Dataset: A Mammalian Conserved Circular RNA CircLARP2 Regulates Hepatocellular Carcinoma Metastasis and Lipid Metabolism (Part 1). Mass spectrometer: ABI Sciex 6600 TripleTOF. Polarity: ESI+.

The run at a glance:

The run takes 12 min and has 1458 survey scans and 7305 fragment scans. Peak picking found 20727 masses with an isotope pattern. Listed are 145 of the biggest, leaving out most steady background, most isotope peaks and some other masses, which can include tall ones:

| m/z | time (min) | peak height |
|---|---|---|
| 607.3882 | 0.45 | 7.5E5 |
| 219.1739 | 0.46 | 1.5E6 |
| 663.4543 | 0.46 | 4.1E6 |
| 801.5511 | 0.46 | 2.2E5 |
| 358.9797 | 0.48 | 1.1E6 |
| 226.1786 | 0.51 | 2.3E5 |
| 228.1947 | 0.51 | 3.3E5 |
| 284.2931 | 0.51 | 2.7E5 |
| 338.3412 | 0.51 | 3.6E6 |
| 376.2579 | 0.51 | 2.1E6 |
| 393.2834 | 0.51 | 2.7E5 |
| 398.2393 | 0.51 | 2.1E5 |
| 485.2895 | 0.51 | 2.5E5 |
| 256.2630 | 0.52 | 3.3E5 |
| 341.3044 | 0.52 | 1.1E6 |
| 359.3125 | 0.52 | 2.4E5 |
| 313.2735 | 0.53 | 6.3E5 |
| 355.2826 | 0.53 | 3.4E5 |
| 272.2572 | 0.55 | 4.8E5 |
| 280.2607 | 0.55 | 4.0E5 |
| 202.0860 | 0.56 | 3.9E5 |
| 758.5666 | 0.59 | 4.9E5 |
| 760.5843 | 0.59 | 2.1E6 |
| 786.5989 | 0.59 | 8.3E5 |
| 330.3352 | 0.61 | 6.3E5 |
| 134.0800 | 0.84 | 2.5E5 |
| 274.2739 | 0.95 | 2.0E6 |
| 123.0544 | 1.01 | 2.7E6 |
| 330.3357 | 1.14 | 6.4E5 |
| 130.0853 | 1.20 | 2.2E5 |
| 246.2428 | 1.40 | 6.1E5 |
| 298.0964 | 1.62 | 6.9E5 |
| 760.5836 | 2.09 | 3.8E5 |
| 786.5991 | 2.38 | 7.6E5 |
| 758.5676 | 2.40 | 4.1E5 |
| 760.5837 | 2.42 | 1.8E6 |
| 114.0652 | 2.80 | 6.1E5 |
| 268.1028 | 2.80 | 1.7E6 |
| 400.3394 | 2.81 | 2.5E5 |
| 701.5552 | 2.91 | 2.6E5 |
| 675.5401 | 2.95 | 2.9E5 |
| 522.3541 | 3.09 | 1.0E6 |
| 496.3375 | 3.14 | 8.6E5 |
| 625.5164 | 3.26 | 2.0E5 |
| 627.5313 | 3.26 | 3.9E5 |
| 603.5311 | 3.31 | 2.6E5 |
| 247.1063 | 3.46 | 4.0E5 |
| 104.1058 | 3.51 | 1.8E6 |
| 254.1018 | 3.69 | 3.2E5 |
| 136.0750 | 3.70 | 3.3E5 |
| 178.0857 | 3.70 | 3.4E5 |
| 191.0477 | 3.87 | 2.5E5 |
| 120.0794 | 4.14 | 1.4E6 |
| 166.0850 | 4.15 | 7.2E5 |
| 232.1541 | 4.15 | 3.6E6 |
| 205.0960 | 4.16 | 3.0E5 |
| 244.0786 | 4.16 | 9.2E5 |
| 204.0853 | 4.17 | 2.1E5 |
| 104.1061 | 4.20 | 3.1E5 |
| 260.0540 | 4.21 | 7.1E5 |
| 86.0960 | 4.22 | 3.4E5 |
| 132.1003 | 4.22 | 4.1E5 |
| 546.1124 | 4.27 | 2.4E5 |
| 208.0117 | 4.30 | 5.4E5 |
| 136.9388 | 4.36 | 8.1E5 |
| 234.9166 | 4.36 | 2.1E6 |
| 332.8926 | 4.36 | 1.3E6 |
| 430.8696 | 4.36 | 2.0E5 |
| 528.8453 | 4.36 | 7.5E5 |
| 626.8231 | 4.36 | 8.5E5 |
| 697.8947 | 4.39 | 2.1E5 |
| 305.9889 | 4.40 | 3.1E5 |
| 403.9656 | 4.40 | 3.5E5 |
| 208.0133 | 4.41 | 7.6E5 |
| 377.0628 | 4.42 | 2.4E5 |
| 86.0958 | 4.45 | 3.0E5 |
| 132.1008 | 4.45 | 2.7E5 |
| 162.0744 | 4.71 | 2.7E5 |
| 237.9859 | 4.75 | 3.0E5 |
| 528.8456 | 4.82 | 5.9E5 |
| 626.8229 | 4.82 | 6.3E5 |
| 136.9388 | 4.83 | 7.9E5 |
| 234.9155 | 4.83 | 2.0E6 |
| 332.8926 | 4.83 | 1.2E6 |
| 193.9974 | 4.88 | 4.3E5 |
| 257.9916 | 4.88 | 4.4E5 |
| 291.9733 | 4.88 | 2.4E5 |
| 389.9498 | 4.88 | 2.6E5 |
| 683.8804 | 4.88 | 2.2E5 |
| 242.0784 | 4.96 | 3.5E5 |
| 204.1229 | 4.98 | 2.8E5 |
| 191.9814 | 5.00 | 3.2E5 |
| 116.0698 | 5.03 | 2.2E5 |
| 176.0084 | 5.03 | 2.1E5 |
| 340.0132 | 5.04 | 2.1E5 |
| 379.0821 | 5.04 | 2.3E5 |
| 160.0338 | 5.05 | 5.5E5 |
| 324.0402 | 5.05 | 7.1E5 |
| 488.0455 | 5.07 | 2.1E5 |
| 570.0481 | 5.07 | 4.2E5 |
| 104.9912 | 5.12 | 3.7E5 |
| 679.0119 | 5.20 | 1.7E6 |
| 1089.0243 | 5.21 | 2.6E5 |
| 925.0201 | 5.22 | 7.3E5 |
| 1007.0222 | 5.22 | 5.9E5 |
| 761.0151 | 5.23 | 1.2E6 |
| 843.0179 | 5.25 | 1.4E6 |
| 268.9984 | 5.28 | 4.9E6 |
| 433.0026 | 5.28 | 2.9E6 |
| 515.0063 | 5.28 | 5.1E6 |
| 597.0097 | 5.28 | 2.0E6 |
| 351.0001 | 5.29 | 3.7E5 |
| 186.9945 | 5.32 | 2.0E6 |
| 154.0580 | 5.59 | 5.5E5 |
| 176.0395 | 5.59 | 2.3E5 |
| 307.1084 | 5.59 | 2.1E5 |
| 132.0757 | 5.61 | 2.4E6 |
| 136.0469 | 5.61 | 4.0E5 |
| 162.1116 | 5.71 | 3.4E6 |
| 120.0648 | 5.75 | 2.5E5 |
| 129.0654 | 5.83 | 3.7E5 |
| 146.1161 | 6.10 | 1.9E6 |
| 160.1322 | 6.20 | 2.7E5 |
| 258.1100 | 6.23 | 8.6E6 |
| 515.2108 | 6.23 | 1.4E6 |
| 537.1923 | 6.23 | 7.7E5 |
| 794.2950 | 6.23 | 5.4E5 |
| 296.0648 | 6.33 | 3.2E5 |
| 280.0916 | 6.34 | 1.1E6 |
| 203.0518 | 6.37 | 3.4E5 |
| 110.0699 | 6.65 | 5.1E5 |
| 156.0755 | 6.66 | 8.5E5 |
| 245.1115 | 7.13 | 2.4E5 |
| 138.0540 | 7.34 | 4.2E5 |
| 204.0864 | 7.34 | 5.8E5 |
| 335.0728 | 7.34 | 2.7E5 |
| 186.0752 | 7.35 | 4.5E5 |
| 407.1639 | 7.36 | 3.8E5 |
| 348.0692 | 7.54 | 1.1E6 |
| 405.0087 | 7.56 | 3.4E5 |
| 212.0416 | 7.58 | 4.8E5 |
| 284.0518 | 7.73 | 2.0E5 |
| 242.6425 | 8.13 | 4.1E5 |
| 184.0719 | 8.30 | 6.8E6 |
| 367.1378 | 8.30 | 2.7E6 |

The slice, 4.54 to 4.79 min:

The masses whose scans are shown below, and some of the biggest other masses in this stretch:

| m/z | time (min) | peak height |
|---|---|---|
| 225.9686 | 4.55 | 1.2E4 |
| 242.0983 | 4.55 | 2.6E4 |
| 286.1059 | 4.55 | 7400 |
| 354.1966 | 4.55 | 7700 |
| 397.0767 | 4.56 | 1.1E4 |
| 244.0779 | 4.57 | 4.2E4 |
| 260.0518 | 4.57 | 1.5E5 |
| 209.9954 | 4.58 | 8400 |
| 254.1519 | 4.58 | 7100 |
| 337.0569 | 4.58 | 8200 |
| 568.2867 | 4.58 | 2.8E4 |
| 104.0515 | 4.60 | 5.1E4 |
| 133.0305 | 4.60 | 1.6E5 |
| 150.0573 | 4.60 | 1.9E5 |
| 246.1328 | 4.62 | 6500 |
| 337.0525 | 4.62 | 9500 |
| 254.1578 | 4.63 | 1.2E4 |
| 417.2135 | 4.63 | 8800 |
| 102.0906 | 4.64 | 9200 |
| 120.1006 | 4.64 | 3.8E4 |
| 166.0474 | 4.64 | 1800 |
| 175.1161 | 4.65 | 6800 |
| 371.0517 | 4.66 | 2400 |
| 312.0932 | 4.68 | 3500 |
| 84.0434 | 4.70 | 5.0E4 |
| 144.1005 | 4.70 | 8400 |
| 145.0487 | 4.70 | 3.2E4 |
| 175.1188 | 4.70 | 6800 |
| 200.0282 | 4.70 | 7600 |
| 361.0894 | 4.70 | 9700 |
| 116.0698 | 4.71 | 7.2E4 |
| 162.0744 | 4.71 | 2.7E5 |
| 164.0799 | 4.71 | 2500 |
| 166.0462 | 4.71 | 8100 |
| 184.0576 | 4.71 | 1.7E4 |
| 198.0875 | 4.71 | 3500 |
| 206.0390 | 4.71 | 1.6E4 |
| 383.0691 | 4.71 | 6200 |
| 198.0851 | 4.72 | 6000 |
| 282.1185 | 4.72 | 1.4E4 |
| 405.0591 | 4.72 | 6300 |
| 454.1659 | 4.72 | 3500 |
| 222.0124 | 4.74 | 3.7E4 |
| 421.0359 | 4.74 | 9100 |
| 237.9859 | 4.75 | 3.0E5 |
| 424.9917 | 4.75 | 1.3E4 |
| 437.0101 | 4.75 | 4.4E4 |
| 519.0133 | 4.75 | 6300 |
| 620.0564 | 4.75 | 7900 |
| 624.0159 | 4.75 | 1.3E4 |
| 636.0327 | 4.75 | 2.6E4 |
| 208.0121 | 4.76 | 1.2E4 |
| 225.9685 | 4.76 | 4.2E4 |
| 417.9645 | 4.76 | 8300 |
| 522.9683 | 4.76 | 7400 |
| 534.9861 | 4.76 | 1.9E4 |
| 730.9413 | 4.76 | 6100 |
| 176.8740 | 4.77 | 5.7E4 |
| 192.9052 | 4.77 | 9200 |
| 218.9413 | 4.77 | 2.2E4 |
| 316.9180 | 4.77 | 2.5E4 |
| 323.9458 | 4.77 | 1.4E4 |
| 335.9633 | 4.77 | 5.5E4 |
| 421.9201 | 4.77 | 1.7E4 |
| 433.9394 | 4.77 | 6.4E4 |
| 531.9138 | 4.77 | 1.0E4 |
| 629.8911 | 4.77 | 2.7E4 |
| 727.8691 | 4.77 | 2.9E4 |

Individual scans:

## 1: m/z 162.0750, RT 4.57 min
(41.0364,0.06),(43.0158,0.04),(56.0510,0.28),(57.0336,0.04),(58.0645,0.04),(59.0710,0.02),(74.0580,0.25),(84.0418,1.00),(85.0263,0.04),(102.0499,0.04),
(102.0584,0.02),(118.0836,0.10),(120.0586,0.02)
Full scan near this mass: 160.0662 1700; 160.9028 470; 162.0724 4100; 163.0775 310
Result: Composition C6H12NO4+; not identified further. A better scan would help confirm this.

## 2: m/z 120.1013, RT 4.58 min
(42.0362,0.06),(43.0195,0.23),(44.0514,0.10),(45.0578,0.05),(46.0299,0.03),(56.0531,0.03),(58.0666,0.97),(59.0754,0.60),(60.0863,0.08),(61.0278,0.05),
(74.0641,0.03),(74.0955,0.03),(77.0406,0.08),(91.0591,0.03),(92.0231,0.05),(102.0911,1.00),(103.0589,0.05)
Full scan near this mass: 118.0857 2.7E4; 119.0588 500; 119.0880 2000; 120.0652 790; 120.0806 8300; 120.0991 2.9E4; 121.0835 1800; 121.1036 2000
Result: Composition C5H14NO2+; not identified further. A better scan would help confirm this.

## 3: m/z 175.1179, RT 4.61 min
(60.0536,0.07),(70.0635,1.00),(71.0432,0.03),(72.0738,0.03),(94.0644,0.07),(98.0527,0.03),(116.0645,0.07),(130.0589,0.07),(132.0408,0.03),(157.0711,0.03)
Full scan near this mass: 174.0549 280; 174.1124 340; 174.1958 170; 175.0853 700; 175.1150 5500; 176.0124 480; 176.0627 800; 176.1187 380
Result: Tentatively Arginine, NC(N)=NCCCC(N)C(=O)O (C6H14N4O2, [M+H]+). Much of the strong signal is not assigned to this ion.

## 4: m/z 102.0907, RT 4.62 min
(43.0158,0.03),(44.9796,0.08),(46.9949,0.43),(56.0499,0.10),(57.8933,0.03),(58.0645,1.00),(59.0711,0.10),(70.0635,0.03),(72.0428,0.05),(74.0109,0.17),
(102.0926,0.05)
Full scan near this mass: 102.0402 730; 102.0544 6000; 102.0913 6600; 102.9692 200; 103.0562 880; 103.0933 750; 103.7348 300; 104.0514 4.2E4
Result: Elutes with scan 2, whose fragments include this mass, so it may be a piece broken off in the ion source. Without that clue: Composition C5H12NO+; not identified further. Another ion of the same compound would help confirm this.
Peaks: 102.0926 C5H12NO+ (precursor) | 58.0645 C3H8N+ (loss of C2H4O) | 56.0499 C3H6N+ (loss of C2H6O)

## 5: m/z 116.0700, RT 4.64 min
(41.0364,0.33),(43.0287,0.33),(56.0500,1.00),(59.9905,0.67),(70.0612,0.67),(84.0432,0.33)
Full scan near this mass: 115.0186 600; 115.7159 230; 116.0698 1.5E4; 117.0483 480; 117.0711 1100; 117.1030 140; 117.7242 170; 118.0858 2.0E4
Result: Likely formula C5H9NO2 ([M+H]+, ion C5H10NO2+).

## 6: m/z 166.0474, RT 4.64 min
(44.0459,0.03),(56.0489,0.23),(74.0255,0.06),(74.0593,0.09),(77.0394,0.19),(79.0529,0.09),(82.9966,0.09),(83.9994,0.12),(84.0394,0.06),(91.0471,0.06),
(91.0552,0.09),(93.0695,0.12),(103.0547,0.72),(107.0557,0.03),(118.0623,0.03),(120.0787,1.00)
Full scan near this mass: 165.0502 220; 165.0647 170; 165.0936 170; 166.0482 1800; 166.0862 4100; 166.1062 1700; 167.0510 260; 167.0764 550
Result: Tentative composition C6H9NNaO3+. Another ion of the same compound would help confirm this. Much of the strong signal is not assigned to this ion. The spectrum may be mixed.

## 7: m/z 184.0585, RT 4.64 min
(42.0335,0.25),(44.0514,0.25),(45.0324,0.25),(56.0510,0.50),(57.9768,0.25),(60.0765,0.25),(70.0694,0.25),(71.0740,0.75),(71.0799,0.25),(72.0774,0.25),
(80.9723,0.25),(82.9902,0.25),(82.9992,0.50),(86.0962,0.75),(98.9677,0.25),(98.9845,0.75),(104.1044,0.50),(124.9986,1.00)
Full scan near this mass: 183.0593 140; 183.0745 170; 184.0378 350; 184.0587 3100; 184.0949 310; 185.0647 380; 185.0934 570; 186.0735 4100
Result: Elutes with scan 1, and together they fit one molecule, C6H11NO4, as [M+H]+ there and [M+Na]+ here. Going by this scan only: Small ions: 45.0324 C2H5O+, 42.0335 C2H4N+.

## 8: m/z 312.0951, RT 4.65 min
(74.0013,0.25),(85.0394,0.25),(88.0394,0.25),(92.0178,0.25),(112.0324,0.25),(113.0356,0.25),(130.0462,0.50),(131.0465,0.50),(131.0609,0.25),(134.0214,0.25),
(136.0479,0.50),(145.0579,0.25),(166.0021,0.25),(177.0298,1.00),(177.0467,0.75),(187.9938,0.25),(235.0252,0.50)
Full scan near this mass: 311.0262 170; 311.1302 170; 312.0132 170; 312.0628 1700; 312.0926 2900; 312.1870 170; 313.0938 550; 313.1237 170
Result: Small ions: 88.0394 C3H6NO2+, 85.0394 C3H5N2O+.

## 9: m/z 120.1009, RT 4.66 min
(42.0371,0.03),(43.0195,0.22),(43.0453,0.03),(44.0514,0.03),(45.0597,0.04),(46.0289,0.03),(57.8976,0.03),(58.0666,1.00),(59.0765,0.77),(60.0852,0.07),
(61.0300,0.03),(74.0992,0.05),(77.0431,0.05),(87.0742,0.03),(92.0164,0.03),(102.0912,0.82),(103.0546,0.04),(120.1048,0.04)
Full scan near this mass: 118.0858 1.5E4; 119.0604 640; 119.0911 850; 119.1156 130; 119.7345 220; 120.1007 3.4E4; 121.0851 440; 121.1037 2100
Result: Composition C5H14NO2+; not identified further. A better scan would help confirm this. Much of the strong signal is not assigned to this ion.

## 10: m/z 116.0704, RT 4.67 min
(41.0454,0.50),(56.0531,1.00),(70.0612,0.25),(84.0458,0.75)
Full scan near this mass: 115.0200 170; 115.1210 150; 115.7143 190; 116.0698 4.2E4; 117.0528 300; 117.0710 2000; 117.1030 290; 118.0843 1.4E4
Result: Tentative composition C5H10NO2+. Much of the strong signal is not assigned to this ion.

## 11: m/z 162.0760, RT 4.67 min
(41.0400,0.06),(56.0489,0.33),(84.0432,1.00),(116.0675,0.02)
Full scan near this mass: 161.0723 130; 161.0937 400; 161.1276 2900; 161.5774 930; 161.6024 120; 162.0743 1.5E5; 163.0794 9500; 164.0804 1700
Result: Composition C6H12NO4+; not identified further. Likely class: Carboxylic acids and derivatives.
Peaks: 84.0432 C4H6NO+ (loss of C2H6O3) | 56.0489 C3H6N+

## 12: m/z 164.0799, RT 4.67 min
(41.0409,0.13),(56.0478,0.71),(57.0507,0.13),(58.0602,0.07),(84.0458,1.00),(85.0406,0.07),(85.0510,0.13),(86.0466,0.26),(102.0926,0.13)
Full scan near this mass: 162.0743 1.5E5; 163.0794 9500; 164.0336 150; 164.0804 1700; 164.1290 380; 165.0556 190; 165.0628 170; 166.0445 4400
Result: Small ions: 85.0406 C3H5N2O+. The spectrum may be mixed.

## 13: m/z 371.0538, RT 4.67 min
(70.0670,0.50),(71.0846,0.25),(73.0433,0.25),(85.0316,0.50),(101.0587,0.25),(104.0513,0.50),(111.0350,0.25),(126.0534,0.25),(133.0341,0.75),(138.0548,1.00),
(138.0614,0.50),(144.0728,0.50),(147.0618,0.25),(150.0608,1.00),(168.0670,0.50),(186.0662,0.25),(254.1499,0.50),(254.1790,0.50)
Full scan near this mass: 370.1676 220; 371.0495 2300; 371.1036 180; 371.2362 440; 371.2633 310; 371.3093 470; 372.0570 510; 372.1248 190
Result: Small ions: 71.0846 C5H11+.

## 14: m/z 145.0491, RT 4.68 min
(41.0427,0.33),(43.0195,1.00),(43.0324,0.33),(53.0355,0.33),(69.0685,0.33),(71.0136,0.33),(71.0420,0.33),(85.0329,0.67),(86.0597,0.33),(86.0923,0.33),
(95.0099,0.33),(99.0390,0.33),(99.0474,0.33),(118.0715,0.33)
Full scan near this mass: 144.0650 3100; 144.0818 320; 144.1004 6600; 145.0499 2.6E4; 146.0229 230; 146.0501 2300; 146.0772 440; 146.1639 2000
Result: Composition C6H9O4+; not identified further. Much of the strong signal is not assigned to this ion.

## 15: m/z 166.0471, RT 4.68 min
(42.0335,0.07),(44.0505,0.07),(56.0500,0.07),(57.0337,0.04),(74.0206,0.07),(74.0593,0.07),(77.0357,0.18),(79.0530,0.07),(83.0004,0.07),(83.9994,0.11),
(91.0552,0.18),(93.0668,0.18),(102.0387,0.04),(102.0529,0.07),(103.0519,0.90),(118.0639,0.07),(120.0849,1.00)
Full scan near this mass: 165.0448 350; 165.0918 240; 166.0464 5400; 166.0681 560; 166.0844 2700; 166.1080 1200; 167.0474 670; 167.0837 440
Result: Tentative composition C6H9NNaO3+. Another ion of the same compound would help confirm this. Much of the strong signal is not assigned to this ion.

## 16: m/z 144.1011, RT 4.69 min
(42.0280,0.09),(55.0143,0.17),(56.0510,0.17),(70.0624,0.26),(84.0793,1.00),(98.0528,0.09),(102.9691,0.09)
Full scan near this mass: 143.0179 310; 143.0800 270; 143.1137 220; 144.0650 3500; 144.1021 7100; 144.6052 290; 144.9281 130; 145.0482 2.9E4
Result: Composition C7H14NO2+; not identified further.
Peaks: 84.0793 C5H10N+ (loss of C2H4O2)

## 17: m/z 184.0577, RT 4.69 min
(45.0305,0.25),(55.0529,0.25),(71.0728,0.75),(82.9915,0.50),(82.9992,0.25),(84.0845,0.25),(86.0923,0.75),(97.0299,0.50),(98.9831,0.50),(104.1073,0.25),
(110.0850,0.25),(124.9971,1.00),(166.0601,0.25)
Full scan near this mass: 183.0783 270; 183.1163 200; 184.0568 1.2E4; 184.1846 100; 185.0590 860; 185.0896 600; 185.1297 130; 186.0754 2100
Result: Comes out with scan 1, and the two masses fit one molecule, C6H11NO4, as [M+H]+ there and [M+Na]+ here. So this ion is probably C6H11NNaO4+.

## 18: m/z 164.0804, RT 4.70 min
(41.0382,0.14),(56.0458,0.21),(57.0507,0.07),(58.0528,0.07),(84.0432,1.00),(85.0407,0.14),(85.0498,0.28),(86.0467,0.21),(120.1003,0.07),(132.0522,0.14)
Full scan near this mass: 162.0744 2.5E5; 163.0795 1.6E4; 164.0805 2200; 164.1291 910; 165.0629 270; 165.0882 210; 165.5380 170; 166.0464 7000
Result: Small ions: 85.0407 C3H5N2O+, 41.0382 C3H5+. Ranked ion formulas (unconfirmed): C8H10N3O+, score 0.17. The spectrum may be mixed.

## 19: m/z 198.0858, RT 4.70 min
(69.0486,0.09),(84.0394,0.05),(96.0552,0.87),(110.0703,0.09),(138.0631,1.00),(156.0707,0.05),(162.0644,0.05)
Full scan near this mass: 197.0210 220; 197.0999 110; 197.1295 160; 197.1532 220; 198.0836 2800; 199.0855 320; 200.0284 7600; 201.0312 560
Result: Tentative composition C8H12N3O3+. The call may need more than this one scan. Much of the strong signal is not assigned to this ion.

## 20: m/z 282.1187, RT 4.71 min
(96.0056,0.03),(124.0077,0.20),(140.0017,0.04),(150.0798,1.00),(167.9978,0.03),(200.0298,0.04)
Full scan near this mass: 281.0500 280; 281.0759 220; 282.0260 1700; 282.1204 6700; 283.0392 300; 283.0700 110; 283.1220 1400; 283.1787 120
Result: Composition C11H16N5O4+; not identified further. Likely class: Purine nucleosides.

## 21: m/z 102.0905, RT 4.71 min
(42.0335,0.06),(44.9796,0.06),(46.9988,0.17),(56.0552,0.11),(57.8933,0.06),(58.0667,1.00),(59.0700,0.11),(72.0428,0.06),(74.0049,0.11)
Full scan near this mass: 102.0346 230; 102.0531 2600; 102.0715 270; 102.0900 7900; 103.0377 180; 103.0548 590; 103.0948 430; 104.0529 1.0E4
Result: Appears at about the same time as scan 2, whose fragments include this mass, so it may be a piece broken off in the ion source. From this scan alone: Tentative composition C5H12NO+. Another ion of the same compound would help confirm this. Much of the strong signal is not assigned to this ion.

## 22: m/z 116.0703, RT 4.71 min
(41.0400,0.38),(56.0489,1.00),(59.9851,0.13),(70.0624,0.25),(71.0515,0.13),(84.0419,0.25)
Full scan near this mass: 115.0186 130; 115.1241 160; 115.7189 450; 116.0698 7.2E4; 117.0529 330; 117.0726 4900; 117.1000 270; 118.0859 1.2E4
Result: Likely formula C5H9NO2 ([M+H]+, ion C5H10NO2+).

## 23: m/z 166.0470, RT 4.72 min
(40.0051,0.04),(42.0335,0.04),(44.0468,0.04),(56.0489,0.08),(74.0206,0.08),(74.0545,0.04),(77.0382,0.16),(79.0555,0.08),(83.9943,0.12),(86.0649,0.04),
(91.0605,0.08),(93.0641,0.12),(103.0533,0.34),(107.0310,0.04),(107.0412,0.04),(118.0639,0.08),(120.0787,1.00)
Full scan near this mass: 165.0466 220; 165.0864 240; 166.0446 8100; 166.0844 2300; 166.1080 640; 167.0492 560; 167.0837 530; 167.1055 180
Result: Tentative composition C6H9NNaO3+. Another ion of the same compound would help confirm this. Much of the strong signal is not assigned to this ion.

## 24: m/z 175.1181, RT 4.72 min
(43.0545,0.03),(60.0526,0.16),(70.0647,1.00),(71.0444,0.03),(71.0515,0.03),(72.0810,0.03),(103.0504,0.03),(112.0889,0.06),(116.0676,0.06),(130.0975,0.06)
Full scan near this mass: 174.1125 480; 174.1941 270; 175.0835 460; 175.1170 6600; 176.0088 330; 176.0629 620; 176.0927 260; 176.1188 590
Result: Level 2: Arginine | C6H14N4O2 | [M+H]+ | C(CCC(N)C(=O)O)NC(=N)N. Compound class: Organic acids and derivatives > Carboxylic acids and derivatives.
Peaks: 130.0975 C5H12N3O+ (loss of CH3NO) | 72.0810 C4H10N+ | 70.0647 C4H8N+

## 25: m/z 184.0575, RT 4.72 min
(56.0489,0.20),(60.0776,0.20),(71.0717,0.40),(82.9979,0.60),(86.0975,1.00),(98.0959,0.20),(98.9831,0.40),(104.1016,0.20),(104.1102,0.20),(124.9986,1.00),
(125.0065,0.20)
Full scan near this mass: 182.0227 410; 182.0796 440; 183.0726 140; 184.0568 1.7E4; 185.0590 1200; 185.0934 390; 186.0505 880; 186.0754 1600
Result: Elutes with scan 1, and together they fit one molecule, C6H11NO4, as [M+H]+ there and [M+Na]+ here. That would make the ion C6H11NNaO4+.

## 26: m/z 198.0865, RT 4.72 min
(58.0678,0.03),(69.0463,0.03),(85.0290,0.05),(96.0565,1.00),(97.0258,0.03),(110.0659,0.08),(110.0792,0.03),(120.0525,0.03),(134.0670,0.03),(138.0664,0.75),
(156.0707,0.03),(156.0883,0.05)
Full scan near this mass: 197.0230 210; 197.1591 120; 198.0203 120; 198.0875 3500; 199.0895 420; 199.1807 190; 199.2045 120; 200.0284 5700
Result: Likely formula C8H11N3O3 ([M+H]+, ion C8H12N3O3+).
Structure candidates for C8H11N3O3 [M+H]+, most likely first: 3-(2-acetamido-1H-imidazol-5-yl)propanoic acid, CC(=O)Nc1ncc(CCC(=O)O)[nH]1, p=19% | CC(=O)Nc1nc[nH]c1CCC(=O)O (in silico), p=3% | not listed, p=78%
Peaks: 138.0664 C6H8N3O+ (loss of C2H4O2) | 85.0290 C4H5O2+

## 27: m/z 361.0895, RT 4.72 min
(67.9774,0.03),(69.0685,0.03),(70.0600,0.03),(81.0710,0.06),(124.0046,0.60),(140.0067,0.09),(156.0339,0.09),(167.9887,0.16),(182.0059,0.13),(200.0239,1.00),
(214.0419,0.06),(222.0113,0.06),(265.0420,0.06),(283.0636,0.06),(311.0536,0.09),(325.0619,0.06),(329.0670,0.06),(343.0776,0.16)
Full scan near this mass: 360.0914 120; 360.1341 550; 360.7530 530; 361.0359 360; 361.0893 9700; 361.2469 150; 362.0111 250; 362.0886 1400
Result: Neutral losses: H2O to 343.0776. Small ions: 81.0710 C6H9+.

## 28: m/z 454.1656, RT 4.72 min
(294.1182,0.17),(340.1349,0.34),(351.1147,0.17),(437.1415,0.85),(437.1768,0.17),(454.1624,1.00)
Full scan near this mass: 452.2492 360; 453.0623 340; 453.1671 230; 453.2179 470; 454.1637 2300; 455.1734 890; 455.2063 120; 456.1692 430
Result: Neutral losses: NH3 to 437.1415. Ranked ion formulas (unconfirmed): C21H28NO10+, score 0.09; C28H25ClN3O+, score 0.09.

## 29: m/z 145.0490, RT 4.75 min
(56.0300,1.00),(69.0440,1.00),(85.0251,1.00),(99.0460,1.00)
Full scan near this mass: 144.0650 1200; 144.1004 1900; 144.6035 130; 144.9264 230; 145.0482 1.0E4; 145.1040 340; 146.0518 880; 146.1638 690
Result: Tentative composition C6H9O4+. Much of the strong signal is not assigned to this ion.

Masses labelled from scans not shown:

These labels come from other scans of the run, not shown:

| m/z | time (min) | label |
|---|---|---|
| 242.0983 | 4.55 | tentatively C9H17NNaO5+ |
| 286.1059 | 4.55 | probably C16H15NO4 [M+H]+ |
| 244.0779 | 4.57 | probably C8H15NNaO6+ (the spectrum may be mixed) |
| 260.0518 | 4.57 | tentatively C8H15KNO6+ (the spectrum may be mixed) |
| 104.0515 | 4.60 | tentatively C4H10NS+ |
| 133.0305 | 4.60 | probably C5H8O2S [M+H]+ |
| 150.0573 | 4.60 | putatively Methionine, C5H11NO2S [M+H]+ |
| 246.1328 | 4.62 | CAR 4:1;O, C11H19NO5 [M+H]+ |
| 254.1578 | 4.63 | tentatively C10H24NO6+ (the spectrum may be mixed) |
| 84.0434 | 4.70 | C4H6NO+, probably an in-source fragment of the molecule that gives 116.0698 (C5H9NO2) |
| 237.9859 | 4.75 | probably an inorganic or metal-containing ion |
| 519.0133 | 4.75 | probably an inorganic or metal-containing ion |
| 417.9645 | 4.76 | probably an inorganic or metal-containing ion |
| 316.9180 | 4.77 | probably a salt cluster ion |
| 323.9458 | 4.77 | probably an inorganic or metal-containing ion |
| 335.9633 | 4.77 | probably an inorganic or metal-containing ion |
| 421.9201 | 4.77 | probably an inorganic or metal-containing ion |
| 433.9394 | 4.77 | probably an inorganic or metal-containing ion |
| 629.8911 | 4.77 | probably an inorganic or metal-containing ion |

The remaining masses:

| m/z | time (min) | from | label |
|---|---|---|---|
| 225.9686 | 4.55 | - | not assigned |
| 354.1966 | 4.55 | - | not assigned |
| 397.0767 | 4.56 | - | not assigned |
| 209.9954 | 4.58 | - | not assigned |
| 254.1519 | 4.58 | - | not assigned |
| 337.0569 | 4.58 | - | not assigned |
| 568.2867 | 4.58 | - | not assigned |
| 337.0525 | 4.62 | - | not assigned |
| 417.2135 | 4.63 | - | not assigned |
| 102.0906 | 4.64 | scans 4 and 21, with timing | C5H12NO+, probably an in-source fragment of the molecule that gives 120.1006 (C5H14NO2+) |
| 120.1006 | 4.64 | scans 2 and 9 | probably C5H14NO2+ |
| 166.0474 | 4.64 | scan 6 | tentatively C6H9NNaO3+ (the spectrum may be mixed) |
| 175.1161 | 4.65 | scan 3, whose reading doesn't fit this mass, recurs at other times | not assigned (perhaps background, or a peak's tail) |
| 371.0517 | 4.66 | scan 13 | not assigned |
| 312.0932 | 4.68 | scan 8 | not assigned |
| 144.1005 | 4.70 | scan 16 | C7H14NO2+ |
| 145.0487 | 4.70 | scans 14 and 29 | probably C6H9O4+ (the spectrum may be mixed) |
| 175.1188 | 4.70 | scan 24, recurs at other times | putatively Arginine, C6H14N4O2 [M+H]+ (perhaps background, or a peak's tail) |
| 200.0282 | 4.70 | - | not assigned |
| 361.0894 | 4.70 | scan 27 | not assigned |
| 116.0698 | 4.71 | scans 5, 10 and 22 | probably C5H9NO2 [M+H]+ |
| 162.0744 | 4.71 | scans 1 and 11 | probably C6H12NO4+, which with 184.0576 and 206.0390 fits [M+H]+ of C6H11NO4 |
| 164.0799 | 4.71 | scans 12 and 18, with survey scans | probably an isotope peak of 162.0744 |
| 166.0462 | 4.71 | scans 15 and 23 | tentatively C6H9NNaO3+ (the spectrum may be mixed) |
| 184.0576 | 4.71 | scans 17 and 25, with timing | probably [M+Na]+ of the molecule that gives 162.0744 (C6H11NO4) |
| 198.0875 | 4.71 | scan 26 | probably C8H11N3O3 [M+H]+ |
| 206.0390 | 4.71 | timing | probably [M+2Na-H]+ of the molecule that gives 162.0744 (C6H11NO4) |
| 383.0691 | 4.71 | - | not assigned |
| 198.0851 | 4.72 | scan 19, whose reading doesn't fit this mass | not assigned |
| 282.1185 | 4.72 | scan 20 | C11H16N5O4+ |
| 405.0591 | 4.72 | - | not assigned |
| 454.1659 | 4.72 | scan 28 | not assigned |
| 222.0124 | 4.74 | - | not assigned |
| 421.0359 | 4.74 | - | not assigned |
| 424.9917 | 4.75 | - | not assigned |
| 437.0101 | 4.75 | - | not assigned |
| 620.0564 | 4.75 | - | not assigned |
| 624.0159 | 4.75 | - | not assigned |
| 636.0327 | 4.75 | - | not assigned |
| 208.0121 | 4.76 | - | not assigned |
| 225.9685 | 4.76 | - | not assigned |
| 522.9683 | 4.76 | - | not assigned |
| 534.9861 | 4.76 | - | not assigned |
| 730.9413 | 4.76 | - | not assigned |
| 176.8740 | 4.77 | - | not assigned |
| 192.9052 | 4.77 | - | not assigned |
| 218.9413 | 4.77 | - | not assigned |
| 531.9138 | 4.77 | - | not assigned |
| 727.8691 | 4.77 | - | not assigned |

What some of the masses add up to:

- At 4.71 min, 2 masses probably come from one molecule, C5H9NO2: 116.0698 [M+H]+ and 84.0434 fragment.
- At 4.71 min, 3 masses probably come from one molecule, C6H11NO4: 162.0744 [M+H]+, 184.0576 [M+Na]+ and 206.0390 [M+2Na-H]+.